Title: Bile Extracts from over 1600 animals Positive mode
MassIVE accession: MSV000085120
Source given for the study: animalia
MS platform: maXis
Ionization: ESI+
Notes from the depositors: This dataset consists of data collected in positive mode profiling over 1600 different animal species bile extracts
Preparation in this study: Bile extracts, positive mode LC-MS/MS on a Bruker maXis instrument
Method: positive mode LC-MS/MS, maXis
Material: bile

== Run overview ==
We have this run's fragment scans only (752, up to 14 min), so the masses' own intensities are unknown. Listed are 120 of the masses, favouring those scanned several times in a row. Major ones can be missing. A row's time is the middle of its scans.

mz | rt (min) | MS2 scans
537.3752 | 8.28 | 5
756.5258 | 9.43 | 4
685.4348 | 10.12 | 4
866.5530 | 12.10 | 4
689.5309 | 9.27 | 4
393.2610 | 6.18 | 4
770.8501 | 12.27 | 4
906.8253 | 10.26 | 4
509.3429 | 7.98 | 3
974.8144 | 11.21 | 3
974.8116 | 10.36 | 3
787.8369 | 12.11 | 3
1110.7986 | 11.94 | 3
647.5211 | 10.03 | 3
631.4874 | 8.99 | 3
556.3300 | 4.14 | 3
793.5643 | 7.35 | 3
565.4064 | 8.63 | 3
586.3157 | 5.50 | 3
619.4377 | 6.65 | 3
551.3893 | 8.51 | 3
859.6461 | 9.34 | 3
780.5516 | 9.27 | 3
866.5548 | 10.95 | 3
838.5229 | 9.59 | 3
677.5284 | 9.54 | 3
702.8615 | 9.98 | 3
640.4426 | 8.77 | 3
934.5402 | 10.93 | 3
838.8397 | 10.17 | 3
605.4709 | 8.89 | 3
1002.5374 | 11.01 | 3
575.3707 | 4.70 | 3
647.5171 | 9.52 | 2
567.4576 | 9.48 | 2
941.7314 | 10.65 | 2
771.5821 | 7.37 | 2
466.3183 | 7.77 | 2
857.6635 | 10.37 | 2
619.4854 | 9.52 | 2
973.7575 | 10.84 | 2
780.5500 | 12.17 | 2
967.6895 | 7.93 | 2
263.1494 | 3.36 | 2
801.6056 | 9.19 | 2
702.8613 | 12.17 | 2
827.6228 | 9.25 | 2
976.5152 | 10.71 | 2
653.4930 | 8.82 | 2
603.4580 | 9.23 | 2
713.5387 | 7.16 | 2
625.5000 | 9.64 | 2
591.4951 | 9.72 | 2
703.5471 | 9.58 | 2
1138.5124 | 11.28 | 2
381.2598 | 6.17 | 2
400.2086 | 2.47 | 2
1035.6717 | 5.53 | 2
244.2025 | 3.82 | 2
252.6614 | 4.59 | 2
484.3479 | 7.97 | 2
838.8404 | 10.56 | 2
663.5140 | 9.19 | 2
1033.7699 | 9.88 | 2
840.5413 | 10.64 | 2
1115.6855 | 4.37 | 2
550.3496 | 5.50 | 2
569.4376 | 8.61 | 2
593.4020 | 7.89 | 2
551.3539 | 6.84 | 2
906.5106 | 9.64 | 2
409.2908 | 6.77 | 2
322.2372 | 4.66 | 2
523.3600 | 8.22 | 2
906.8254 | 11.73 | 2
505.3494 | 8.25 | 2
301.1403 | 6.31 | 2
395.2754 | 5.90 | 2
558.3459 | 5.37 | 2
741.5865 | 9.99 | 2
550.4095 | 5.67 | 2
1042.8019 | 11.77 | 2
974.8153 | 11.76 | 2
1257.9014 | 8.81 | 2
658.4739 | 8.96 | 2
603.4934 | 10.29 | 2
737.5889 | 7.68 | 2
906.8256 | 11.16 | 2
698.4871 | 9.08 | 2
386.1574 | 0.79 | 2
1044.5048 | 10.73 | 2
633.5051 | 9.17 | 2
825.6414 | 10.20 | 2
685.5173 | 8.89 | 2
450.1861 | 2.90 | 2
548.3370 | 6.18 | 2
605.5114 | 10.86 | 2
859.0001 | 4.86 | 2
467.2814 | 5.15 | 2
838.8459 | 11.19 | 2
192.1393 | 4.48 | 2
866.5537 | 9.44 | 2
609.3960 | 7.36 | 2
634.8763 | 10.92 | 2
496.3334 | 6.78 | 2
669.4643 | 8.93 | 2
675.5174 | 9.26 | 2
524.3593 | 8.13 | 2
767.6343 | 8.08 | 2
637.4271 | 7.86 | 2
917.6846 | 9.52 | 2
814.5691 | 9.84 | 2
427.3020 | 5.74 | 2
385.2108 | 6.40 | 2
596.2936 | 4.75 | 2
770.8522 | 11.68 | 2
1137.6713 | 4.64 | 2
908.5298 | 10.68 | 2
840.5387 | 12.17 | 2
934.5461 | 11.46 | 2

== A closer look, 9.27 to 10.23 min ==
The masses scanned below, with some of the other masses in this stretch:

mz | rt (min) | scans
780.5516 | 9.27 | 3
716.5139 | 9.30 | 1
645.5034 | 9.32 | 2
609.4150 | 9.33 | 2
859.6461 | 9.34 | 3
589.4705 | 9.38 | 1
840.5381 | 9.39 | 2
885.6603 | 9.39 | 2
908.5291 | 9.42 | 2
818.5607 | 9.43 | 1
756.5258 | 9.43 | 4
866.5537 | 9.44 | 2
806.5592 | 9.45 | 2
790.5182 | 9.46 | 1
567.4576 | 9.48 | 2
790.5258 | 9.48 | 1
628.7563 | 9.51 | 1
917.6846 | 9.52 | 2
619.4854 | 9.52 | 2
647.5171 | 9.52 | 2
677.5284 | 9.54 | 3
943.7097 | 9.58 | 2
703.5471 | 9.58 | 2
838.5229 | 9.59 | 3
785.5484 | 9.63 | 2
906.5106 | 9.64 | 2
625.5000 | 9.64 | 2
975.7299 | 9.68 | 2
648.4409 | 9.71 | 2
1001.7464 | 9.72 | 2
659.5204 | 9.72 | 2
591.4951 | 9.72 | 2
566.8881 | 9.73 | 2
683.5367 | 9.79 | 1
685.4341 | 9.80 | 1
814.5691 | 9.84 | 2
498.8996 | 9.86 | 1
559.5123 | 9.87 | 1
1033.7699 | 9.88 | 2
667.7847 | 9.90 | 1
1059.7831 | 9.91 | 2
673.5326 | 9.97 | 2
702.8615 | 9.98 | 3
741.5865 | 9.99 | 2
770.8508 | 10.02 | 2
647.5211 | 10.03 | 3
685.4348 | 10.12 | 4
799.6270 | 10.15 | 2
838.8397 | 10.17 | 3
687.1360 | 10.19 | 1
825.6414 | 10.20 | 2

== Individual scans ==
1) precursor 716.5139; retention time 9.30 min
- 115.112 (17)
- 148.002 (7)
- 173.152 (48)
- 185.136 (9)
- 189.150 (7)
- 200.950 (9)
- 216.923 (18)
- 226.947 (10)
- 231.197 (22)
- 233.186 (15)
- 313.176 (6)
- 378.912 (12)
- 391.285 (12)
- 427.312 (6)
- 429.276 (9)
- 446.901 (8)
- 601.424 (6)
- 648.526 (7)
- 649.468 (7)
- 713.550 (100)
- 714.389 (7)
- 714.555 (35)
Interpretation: Tentative composition C39H73NO8P+. The selected precursor is its M+2 isotope peak.

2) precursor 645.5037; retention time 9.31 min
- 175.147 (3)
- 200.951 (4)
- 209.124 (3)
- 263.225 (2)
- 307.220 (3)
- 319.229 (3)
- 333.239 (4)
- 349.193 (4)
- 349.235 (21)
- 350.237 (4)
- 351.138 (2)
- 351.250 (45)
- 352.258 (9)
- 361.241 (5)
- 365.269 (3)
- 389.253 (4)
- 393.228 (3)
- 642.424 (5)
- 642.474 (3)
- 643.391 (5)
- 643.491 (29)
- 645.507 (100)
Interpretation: Tentative composition C38H70NaO6+. This scan alone may not settle the call. Confidence 0.75.
Peak formulas, by exact mass: 175.147 C13H19+ | 319.229 C20H31O3+ | 365.269 C22H37O4+ | 645.507 precursor

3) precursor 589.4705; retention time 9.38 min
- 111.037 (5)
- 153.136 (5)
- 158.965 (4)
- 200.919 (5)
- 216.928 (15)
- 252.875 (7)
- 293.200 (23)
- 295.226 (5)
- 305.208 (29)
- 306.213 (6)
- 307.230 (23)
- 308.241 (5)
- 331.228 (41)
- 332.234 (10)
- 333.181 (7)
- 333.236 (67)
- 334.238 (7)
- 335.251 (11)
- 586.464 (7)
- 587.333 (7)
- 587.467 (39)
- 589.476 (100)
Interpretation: Tentative composition C35H64NaO5+. The selected precursor is its M+2 isotope peak.

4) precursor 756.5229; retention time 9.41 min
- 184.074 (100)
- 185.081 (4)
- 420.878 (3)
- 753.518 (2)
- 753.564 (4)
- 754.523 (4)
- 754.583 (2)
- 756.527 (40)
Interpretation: Ranked ion formulas (unconfirmed): C41H74NO11+, score 0.11.

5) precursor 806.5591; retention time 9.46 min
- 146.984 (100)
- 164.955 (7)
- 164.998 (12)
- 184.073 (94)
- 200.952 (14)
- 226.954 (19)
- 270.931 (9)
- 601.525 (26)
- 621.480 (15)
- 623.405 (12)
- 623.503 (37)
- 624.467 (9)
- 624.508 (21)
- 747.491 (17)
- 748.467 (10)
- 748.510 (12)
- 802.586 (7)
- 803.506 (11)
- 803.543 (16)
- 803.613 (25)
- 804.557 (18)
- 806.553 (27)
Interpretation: Likely the lipid PC 38:6 (C46H80NO8P, [M+H]+). This scan alone may not settle the call. Confidence 0.71.
Peak formulas, by exact mass: 146.984 C4H4O4P+ | 184.073 C5H15NO4P+ | 621.480 C34H70O7P+ | 623.405 C35H60O7P+ | 747.491 C43H72O8P+ loss of C3H9N

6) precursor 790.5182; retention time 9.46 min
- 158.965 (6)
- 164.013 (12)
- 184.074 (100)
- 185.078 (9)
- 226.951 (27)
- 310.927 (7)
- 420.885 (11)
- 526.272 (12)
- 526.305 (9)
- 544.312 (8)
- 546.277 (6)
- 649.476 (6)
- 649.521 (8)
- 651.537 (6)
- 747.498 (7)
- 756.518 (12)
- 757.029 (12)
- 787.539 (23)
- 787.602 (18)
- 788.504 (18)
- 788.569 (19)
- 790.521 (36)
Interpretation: Tentative composition C43H78KNO7P+. Another ion of the same compound would help confirm this. Confidence 0.56.
Peak formulas, by exact mass: 226.951 C6H5KO5P+ | 526.272 C25H46KNO6P+ | 526.305 C26H50KNO5P+ | 544.312 C26H52KNO6P+ | 790.521 precursor

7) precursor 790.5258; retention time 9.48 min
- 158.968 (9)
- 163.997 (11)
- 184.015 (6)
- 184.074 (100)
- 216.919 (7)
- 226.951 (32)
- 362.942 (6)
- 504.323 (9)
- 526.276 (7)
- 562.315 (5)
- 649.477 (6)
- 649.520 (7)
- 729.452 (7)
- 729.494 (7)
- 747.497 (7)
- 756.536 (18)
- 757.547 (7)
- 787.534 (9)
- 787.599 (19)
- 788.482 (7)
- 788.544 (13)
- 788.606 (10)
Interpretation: Tentative composition C43H78NNaO8P+. Another ion of the same compound would help confirm this. Confidence 0.70.
Peak formulas, by exact mass: 747.497 C41H73NaO8P+ loss of C2H5N

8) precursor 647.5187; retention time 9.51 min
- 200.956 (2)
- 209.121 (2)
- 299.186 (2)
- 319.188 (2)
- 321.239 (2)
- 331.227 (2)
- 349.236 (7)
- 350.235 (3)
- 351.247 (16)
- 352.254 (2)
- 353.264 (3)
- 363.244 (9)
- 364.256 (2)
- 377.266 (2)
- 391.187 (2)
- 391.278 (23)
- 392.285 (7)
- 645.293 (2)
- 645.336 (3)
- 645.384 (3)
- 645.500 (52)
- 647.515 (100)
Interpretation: Tentative composition C38H72NaO6+. Another ion of the same compound would help confirm this.

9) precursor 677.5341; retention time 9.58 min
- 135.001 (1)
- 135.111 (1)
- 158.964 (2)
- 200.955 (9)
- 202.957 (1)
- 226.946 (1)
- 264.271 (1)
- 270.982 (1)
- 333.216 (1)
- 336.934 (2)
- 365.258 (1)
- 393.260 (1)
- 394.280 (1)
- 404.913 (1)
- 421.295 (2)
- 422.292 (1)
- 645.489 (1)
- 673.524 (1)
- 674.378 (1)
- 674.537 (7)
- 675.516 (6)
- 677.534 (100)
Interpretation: Tentative composition C39H74NaO7+. Another ion of the same compound would help confirm this.

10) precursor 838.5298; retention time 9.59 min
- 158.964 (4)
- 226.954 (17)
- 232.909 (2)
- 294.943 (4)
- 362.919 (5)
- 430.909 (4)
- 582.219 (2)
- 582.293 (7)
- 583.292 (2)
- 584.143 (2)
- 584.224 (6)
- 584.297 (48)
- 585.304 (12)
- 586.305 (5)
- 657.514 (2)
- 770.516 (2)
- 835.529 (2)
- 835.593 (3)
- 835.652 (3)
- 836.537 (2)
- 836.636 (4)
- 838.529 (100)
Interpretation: Tentative composition C47H78NNaO8P+. Another ion of the same compound would help confirm this.

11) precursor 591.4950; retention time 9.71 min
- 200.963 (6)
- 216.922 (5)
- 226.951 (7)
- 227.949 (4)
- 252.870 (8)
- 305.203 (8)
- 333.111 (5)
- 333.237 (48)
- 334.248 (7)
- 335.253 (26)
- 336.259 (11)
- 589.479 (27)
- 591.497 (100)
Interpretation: Tentative composition C37H67O5+. This scan alone may not settle the call.

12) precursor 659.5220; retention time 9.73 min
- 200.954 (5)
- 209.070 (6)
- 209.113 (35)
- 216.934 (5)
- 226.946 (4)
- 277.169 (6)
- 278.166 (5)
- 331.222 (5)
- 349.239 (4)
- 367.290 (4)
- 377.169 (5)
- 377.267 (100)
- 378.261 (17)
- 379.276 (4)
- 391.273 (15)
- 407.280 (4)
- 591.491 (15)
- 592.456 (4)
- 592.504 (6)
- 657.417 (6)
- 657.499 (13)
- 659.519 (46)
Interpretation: Tentative composition C39H72NaO6+.
Peak formulas, by exact mass: 209.113 C10H18NaO3+ | 331.222 C19H32NaO3+ | 591.491 C35H68NaO5+ loss of C4H4O | 659.519 precursor

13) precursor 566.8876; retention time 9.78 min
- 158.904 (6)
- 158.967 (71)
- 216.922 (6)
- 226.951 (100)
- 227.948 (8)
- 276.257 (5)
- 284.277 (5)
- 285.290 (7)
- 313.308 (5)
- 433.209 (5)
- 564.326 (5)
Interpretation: Likely salt cluster ion. Confidence 0.86.

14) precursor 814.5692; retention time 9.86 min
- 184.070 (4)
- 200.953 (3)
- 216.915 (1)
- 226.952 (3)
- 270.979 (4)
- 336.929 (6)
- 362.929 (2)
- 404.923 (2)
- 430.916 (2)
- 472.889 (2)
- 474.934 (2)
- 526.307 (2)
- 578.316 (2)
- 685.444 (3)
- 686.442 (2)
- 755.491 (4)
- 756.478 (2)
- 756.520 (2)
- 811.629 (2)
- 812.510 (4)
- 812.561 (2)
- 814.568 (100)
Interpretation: Tentative composition C46H82NNaO7P+. Another ion of the same compound would help confirm this.

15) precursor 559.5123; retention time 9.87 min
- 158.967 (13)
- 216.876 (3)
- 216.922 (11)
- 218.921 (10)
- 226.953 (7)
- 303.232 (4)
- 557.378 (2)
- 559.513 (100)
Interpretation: Likely inorganic or metal-containing ion. Confidence 0.80.

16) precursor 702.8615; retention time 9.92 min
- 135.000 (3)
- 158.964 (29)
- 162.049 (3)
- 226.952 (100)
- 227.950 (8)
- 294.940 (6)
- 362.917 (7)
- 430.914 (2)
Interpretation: Likely salt cluster ion. This scan alone may not settle the call. Confidence 0.80.

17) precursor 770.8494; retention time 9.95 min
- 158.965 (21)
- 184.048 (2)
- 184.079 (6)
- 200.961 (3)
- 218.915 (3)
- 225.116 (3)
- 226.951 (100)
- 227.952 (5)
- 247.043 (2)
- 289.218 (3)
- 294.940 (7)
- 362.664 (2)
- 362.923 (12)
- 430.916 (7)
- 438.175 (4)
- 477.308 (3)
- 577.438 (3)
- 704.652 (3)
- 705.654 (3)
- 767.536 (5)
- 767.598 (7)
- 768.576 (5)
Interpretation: Likely salt cluster ion. Confidence 0.90.

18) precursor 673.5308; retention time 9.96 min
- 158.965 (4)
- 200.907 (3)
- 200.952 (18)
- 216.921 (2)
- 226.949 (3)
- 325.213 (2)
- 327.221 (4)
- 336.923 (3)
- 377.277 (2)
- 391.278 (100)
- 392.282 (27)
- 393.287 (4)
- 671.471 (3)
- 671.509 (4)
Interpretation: Tentative composition C40H74NaO6+. This scan alone may not settle the call. Confidence 0.68.
Peak formulas, by exact mass: 391.278 C22H40NaO4+

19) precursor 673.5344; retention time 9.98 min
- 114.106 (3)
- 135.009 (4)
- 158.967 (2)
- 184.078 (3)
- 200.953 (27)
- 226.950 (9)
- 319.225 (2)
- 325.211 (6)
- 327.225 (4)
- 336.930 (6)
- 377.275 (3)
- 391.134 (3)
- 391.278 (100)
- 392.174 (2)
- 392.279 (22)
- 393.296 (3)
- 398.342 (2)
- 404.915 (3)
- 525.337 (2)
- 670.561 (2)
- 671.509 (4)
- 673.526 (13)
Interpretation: Tentative composition C40H74NaO6+. This scan alone may not settle the call. Confidence 0.69.
Peak formulas, by exact mass: 391.278 C22H40NaO4+

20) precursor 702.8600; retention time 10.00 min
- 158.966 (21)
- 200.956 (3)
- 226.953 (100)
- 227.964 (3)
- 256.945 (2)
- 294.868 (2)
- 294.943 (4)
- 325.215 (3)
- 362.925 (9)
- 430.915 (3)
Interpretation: Likely salt cluster ion. This scan alone may not settle the call. Confidence 0.80.

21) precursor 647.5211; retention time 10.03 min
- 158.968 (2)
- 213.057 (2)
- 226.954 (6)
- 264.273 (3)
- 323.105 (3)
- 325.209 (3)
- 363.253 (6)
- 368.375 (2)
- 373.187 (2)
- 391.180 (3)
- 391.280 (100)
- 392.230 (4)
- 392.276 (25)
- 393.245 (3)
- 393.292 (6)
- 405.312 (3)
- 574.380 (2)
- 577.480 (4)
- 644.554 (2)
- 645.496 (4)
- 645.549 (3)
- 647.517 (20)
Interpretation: Tentative composition C38H72NaO6+. Another ion of the same compound would help confirm this. Confidence 0.57.
Peak formulas, by exact mass: 363.253 C20H36NaO4+ | 391.280 C22H40NaO4+ | 647.517 precursor

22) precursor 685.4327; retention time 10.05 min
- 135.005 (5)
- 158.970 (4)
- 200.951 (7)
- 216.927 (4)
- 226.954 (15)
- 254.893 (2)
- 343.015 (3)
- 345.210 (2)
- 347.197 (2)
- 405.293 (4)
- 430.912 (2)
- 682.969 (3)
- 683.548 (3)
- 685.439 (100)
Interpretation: Tentative composition C42H63NaO4P+. Another ion of the same compound would help confirm this.

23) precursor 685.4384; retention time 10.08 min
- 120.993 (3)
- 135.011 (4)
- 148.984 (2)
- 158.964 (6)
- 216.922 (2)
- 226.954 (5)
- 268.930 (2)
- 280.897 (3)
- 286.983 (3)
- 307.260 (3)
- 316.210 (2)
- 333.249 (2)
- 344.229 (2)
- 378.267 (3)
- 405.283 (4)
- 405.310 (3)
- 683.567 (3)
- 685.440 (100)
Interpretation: Tentative composition C42H63NaO4P+. Another ion of the same compound would help confirm this.

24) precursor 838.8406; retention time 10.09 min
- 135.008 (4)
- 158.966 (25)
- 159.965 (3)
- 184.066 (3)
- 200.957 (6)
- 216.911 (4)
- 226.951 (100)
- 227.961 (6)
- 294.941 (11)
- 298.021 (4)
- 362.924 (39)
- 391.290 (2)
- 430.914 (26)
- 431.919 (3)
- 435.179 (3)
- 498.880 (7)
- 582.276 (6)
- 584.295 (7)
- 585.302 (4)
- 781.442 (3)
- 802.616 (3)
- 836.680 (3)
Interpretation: Likely salt cluster ion. Confidence 0.89.

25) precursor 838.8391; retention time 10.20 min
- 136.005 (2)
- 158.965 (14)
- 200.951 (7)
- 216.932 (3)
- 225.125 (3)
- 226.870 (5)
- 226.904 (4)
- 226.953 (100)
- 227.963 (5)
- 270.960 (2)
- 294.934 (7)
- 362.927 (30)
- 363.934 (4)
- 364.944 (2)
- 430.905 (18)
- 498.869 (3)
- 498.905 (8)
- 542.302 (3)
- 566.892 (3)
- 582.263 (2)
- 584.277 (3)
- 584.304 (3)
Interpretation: Likely salt cluster ion. Confidence 0.89.

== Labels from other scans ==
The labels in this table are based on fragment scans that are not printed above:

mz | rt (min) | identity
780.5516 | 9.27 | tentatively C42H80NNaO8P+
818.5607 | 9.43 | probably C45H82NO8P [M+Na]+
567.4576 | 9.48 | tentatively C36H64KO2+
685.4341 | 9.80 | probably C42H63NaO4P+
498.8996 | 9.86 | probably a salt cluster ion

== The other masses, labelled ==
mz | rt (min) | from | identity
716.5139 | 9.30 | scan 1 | perhaps an isotope peak of C39H73NO8P+
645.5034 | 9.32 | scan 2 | tentatively C38H70NaO6+
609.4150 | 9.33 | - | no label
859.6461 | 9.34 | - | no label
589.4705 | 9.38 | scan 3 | perhaps an isotope peak of C35H64NaO5+
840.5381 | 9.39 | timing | probably [M+2Na-H]+ of the molecule that gives 818.5607 (C45H82NO8P)
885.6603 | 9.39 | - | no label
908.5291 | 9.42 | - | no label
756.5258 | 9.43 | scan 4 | no label
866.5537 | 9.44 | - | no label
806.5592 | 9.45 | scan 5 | likely PC 38:6, C46H80NO8P [M+H]+
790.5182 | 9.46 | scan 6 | tentatively C43H78KNO7P+
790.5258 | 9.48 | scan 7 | tentatively C43H78NNaO8P+
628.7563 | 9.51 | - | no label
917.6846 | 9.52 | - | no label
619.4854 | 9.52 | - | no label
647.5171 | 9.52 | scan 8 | tentatively C38H72NaO6+
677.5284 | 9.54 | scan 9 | tentatively C39H74NaO7+
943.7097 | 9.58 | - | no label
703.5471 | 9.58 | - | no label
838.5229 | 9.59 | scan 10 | tentatively C47H78NNaO8P+
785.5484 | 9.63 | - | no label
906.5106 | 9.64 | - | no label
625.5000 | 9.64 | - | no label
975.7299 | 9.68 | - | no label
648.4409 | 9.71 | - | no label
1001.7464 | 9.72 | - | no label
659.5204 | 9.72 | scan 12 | tentatively C39H72NaO6+
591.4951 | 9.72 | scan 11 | tentatively C37H67O5+
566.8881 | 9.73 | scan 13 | probably a salt cluster ion
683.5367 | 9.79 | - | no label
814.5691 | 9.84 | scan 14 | tentatively C46H82NNaO7P+
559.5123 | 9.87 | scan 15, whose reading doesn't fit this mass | no label
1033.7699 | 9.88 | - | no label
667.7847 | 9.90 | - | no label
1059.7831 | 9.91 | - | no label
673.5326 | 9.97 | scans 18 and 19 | tentatively C40H74NaO6+
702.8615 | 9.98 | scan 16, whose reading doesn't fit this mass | no label
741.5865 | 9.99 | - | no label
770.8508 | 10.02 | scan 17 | probably a salt cluster ion
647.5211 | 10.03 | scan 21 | tentatively C38H72NaO6+
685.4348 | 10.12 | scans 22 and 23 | tentatively C42H63NaO4P+
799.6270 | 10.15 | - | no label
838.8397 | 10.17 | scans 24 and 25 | probably a salt cluster ion
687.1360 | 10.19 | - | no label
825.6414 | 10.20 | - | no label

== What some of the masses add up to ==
- At 9.43 min, 2 masses probably come from one molecule, C45H82NO8P: 818.5607 [M+Na]+ and 840.5381 [M+2Na-H]+.